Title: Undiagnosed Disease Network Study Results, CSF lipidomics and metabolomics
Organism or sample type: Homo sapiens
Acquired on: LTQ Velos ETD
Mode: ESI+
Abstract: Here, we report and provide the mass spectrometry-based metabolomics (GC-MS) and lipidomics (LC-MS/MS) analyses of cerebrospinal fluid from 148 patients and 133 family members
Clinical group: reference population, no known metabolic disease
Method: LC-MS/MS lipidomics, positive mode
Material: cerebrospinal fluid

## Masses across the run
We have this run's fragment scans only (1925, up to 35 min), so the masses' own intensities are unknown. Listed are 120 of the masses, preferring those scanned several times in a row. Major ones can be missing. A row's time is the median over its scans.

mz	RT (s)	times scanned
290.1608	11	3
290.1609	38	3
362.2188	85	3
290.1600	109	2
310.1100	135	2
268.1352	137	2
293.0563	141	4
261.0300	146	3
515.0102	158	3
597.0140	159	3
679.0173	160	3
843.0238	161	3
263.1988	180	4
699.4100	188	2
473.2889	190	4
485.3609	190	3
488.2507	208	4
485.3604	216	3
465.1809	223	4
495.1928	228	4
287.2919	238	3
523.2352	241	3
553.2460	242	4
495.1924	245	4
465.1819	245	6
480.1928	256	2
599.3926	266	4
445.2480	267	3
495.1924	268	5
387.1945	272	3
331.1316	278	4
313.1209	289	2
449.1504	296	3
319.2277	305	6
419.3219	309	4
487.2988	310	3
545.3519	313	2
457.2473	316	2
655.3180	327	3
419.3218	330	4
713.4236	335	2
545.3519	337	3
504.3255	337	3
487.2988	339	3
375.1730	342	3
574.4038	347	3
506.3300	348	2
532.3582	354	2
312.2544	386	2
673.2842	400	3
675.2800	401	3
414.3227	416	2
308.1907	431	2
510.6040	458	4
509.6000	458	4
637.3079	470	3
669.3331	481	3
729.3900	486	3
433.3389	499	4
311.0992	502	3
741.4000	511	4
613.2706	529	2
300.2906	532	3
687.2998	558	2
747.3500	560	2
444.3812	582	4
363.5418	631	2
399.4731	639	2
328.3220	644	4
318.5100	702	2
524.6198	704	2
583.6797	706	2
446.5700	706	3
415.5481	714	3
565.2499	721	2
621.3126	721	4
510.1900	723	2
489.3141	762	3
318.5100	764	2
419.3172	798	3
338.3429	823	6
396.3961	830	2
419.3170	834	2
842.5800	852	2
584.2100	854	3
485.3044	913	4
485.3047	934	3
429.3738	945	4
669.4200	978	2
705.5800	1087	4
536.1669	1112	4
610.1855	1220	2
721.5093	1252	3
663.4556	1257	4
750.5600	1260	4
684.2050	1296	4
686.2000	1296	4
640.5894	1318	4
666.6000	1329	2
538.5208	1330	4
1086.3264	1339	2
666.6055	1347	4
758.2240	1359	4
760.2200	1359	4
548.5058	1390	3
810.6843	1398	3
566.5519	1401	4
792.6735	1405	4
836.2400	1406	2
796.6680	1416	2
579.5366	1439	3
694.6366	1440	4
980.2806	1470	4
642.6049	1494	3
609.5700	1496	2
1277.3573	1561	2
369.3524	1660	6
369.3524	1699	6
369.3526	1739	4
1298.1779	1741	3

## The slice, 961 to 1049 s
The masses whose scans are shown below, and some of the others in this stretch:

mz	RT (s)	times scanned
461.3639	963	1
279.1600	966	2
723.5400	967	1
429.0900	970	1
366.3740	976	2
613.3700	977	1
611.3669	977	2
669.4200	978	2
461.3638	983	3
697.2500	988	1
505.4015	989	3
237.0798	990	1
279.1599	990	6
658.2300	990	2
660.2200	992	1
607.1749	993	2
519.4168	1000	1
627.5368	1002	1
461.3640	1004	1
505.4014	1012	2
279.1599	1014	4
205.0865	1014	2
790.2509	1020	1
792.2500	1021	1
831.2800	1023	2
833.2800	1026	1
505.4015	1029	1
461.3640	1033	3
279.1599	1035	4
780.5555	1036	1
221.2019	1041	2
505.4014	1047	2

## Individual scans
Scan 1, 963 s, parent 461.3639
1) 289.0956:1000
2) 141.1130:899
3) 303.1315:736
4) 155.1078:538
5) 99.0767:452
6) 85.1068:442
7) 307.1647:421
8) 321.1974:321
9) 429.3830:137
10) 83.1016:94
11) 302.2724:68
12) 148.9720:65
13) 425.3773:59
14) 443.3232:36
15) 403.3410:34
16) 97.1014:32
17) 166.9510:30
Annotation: Composition C29H49O4+; not identified further. A better scan would help confirm this. Some main peaks are unassigned, so the spectrum may be mixed.

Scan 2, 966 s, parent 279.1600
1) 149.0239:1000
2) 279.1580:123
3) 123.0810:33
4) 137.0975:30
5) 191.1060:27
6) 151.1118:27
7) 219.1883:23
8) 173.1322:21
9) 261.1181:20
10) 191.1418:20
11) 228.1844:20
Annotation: Tentatively Dibutyl phthalate, CCCCOC(=O)c1ccccc1C(=O)OCCCC or a related isomer (C16H22O4, [M+H]+). Estimated probability 0.50. Class: Benzene and substituted derivatives.
Peak formulas, by exact mass: 279.1580: C16H23O4+ (precursor); 149.0239: C8H5O3+

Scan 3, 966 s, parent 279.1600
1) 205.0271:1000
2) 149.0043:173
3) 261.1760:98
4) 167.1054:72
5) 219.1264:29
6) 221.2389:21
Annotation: Composition C16H23O4+; not identified further. A better scan would help confirm this. Some main peaks are unassigned, so the spectrum may be mixed.

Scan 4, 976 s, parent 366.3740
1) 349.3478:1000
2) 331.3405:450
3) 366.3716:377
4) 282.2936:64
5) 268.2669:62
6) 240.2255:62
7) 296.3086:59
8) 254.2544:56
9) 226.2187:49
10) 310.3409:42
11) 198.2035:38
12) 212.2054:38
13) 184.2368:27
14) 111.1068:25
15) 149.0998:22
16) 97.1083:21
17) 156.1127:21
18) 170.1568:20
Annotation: Tentative composition C24H48NO+. Estimated probability 0.85.
Peak formulas, by exact mass: 366.3716: C24H48NO+ (precursor); 349.3478: C24H45O+; 226.2187: C14H28NO+

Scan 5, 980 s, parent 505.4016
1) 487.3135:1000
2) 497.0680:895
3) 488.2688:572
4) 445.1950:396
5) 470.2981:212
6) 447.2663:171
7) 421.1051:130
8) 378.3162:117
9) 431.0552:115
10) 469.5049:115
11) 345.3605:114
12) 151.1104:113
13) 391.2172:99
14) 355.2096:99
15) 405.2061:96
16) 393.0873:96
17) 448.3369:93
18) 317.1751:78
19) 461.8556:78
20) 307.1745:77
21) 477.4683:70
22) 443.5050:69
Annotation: Tentative composition C30H53N2O4+. A better scan would help confirm this.

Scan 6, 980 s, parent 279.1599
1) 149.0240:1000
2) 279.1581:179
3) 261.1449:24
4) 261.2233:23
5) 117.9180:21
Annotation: Ion C16H23O4+, likely [M+H]+ of C16H22O4; structure open. A better scan would help confirm this. Estimated probability 0.87.
Chance of each structure for C16H22O4 [M+H]+: Dibutyl phthalate, CCCCOC(=O)c1ccccc1C(=O)OCCCC (0.31); Diisobutyl phthalate, CC(C)COC(=O)c1ccccc1C(=O)OCC(C)C (0.06); Octyl hydrogen phthalate, CCCCCCCCOC(=O)c1ccccc1C(=O)O (0.06); none of these (0.57)
Peak formulas, by exact mass: 279.1581: C16H23O4+ (precursor); 149.0240: C8H5O3+

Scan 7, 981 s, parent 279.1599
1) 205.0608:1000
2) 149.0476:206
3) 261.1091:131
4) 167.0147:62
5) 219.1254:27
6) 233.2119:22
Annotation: Composition C16H23O4+; not identified further. A better scan would help confirm this. Some main peaks are unassigned, so the spectrum may be mixed.

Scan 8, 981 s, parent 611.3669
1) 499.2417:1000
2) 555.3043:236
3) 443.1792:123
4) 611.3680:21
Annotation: Tentative composition C40H52O3P+. Estimated probability 0.66.
Chance of each structure for C40H51O3P [M+H]+: CC(C)(C)c1ccc(OP(Oc2ccc(-c3ccccc3)cc2)Oc2ccc(C(C)(C)C)cc2C(C)(C)C)c(C(C)(C)C)c1 (in silico) (0.10); none of these (0.90)
Peak formulas, by exact mass: 611.3680: C40H52O3P+ (precursor); 555.3043: C36H44O3P+; 499.2417: C32H36O3P+; 443.1792: C28H28O3P+

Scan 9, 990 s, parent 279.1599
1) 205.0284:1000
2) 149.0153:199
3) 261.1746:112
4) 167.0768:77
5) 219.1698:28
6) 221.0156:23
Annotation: Composition C16H23O4+; not identified further. A better scan would help confirm this. Some main peaks are unassigned, so the spectrum may be mixed.

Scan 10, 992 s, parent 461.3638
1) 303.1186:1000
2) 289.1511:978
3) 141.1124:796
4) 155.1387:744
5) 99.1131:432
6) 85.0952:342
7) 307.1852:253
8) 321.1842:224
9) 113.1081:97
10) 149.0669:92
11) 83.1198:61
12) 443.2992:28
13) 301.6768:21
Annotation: Composition C29H49O4+; not identified further. A better scan would help confirm this. Some main peaks are unassigned, so the spectrum may be mixed.

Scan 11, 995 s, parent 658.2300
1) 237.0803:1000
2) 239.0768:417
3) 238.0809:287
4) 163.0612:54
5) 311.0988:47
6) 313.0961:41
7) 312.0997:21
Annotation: Formula candidates: C37H40NO6S2+, score 0.11.

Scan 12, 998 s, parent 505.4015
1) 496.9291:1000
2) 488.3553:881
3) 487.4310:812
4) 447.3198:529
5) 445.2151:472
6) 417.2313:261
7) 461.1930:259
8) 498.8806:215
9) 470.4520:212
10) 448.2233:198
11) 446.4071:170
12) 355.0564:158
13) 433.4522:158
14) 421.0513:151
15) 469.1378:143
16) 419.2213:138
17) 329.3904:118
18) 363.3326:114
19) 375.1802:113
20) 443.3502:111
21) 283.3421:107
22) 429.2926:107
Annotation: Tentative composition C30H53N2O4+. A better scan would help confirm this.

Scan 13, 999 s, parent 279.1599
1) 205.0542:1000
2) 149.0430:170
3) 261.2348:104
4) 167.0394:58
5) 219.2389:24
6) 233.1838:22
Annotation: Composition C16H23O4+; not identified further. A better scan would help confirm this. Some main peaks are unassigned, so the spectrum may be mixed.

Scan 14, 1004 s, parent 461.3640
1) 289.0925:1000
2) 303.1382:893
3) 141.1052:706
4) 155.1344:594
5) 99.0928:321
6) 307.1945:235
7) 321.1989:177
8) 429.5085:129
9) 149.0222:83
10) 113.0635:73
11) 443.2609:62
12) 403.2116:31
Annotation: Composition C29H49O4+; not identified further. A better scan would help confirm this. Some main peaks are unassigned, so the spectrum may be mixed.

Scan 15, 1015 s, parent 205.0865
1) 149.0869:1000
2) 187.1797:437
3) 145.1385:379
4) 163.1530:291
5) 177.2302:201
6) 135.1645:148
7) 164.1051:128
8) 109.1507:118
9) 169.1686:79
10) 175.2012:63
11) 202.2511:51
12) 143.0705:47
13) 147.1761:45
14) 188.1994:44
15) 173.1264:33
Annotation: Tentative composition C12H13O3+. A better scan would help confirm this. Some main peaks are unassigned, so the spectrum may be mixed.

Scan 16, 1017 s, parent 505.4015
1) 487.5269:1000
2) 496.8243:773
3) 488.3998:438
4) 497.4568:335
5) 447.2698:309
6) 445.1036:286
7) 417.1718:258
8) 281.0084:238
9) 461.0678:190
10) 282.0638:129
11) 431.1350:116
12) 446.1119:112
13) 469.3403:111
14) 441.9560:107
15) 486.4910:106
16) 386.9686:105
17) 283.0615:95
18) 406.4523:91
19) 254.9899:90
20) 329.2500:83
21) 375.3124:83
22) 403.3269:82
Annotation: Tentative composition C30H53N2O4+. A better scan would help confirm this.

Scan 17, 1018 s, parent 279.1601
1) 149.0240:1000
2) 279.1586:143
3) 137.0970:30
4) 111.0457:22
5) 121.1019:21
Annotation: Tentatively Dibutyl phthalate, CCCCOC(=O)c1ccccc1C(=O)OCCCC or a related isomer (C16H22O4, [M+H]+). Estimated probability 0.51.
Peak formulas, by exact mass: 279.1586: C16H23O4+ (precursor); 149.0240: C8H5O3+

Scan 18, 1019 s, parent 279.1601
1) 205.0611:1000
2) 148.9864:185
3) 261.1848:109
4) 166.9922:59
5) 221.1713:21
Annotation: Composition C16H23O4+; not identified further. A better scan would help confirm this. Some main peaks are unassigned, so the spectrum may be mixed.

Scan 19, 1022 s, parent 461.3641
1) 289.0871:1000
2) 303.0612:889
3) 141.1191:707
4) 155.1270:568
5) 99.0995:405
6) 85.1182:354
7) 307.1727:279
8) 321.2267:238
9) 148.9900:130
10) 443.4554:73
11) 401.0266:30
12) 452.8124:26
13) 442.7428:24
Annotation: Tentative composition C29H49O4+. A better scan would help confirm this. Some main peaks are unassigned, so the spectrum may be mixed.

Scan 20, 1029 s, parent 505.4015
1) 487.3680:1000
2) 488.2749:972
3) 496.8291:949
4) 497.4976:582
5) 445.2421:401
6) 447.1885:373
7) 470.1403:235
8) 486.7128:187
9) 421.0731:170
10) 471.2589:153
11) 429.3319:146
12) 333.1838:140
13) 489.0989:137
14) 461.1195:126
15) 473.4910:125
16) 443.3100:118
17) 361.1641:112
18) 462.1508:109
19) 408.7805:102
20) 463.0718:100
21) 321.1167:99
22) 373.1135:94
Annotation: Tentative composition C30H53N2O4+. A better scan would help confirm this.

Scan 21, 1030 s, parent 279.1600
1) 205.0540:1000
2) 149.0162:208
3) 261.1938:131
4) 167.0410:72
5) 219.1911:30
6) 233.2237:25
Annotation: Composition C16H23O4+; not identified further. A better scan would help confirm this. Some main peaks are unassigned, so the spectrum may be mixed.

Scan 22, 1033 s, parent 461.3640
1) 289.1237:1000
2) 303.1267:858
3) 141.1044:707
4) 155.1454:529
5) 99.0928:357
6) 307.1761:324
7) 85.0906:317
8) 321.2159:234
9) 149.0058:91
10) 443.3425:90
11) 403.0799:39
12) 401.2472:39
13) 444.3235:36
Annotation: Tentative composition C29H49O4+. A better scan would help confirm this. Some main peaks are unassigned, so the spectrum may be mixed.

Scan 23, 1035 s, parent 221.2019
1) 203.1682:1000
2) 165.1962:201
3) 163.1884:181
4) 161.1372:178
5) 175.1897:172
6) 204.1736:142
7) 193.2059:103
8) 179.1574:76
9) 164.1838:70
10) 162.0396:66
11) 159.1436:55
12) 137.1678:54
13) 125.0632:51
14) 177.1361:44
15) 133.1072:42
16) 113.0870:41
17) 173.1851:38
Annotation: Neutral losses: CO to 193.2059. Formula candidates: C14H25N2+, score 0.37.

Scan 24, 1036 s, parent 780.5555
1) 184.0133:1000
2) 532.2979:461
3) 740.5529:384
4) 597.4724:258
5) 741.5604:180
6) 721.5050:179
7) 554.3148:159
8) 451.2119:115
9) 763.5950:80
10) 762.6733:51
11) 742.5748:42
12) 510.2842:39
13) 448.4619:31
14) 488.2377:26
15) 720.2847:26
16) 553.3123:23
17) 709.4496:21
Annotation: Tentative composition C44H79NO8P+. A better scan would help confirm this.

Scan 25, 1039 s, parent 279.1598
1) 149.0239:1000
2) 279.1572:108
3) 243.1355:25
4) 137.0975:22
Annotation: Ion C16H23O4+, likely [M+H]+ of C16H22O4; structure open. Estimated probability 0.77.
Peak formulas, by exact mass: 279.1572: C16H23O4+ (precursor); 149.0239: C8H5O3+

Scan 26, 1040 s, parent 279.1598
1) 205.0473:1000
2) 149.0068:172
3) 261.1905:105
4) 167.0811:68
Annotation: Tentative composition C16H23O4+. A better scan would help confirm this. Some main peaks are unassigned, so the spectrum may be mixed.

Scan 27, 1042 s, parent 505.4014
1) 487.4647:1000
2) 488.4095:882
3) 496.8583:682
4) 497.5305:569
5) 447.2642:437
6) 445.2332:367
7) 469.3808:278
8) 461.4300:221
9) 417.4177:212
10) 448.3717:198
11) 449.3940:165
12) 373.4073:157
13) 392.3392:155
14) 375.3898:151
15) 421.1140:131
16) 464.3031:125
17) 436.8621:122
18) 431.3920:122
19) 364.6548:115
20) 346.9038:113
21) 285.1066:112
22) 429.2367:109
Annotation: Tentative composition C30H53N2O4+. A better scan would help confirm this.

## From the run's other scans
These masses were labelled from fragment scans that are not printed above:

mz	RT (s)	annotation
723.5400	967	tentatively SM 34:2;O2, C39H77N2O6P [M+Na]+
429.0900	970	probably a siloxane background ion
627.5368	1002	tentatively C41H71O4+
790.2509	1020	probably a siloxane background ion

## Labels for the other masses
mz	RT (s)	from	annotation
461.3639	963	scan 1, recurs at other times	probably C29H49O4+ (the spectrum may be mixed) (perhaps background, or a peak's tail)
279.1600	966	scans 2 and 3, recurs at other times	tentatively Dibutyl phthalate or an isomer, C16H22O4 [M+H]+, usually a lab contaminant (perhaps background, or a peak's tail)
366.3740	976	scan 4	tentatively C24H48NO+
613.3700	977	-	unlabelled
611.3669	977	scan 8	tentatively C40H52O3P+
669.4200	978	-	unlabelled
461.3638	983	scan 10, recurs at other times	probably C29H49O4+ (the spectrum may be mixed) (perhaps background, or a peak's tail)
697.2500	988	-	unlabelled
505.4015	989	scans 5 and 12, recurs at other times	tentatively C30H53N2O4+ (perhaps background, or a peak's tail)
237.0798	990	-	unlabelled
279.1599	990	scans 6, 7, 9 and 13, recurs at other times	probably C16H22O4 [M+H]+ (perhaps background, or a peak's tail)
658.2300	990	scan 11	unlabelled
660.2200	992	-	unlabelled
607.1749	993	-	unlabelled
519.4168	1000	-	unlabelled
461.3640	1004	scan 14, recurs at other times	probably C29H49O4+ (the spectrum may be mixed) (perhaps background, or a peak's tail)
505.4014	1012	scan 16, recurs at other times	tentatively C30H53N2O4+ (perhaps background, or a peak's tail)
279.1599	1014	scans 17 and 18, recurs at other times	tentatively Dibutyl phthalate or an isomer, C16H22O4 [M+H]+, usually a lab contaminant (perhaps background, or a peak's tail)
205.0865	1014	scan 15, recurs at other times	tentatively C12H13O3+ (the spectrum may be mixed) (perhaps background, or a peak's tail)
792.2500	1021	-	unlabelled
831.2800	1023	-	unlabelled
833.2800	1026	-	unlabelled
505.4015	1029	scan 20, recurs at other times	tentatively C30H53N2O4+ (perhaps background, or a peak's tail)
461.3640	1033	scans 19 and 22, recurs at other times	tentatively C29H49O4+ (the spectrum may be mixed) (perhaps background, or a peak's tail)
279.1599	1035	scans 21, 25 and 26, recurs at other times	probably C16H22O4 [M+H]+ (perhaps background, or a peak's tail)
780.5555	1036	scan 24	tentatively C44H79NO8P+
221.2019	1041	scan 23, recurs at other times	unlabelled (perhaps background, or a peak's tail)
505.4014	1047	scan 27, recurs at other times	tentatively C30H53N2O4+ (perhaps background, or a peak's tail)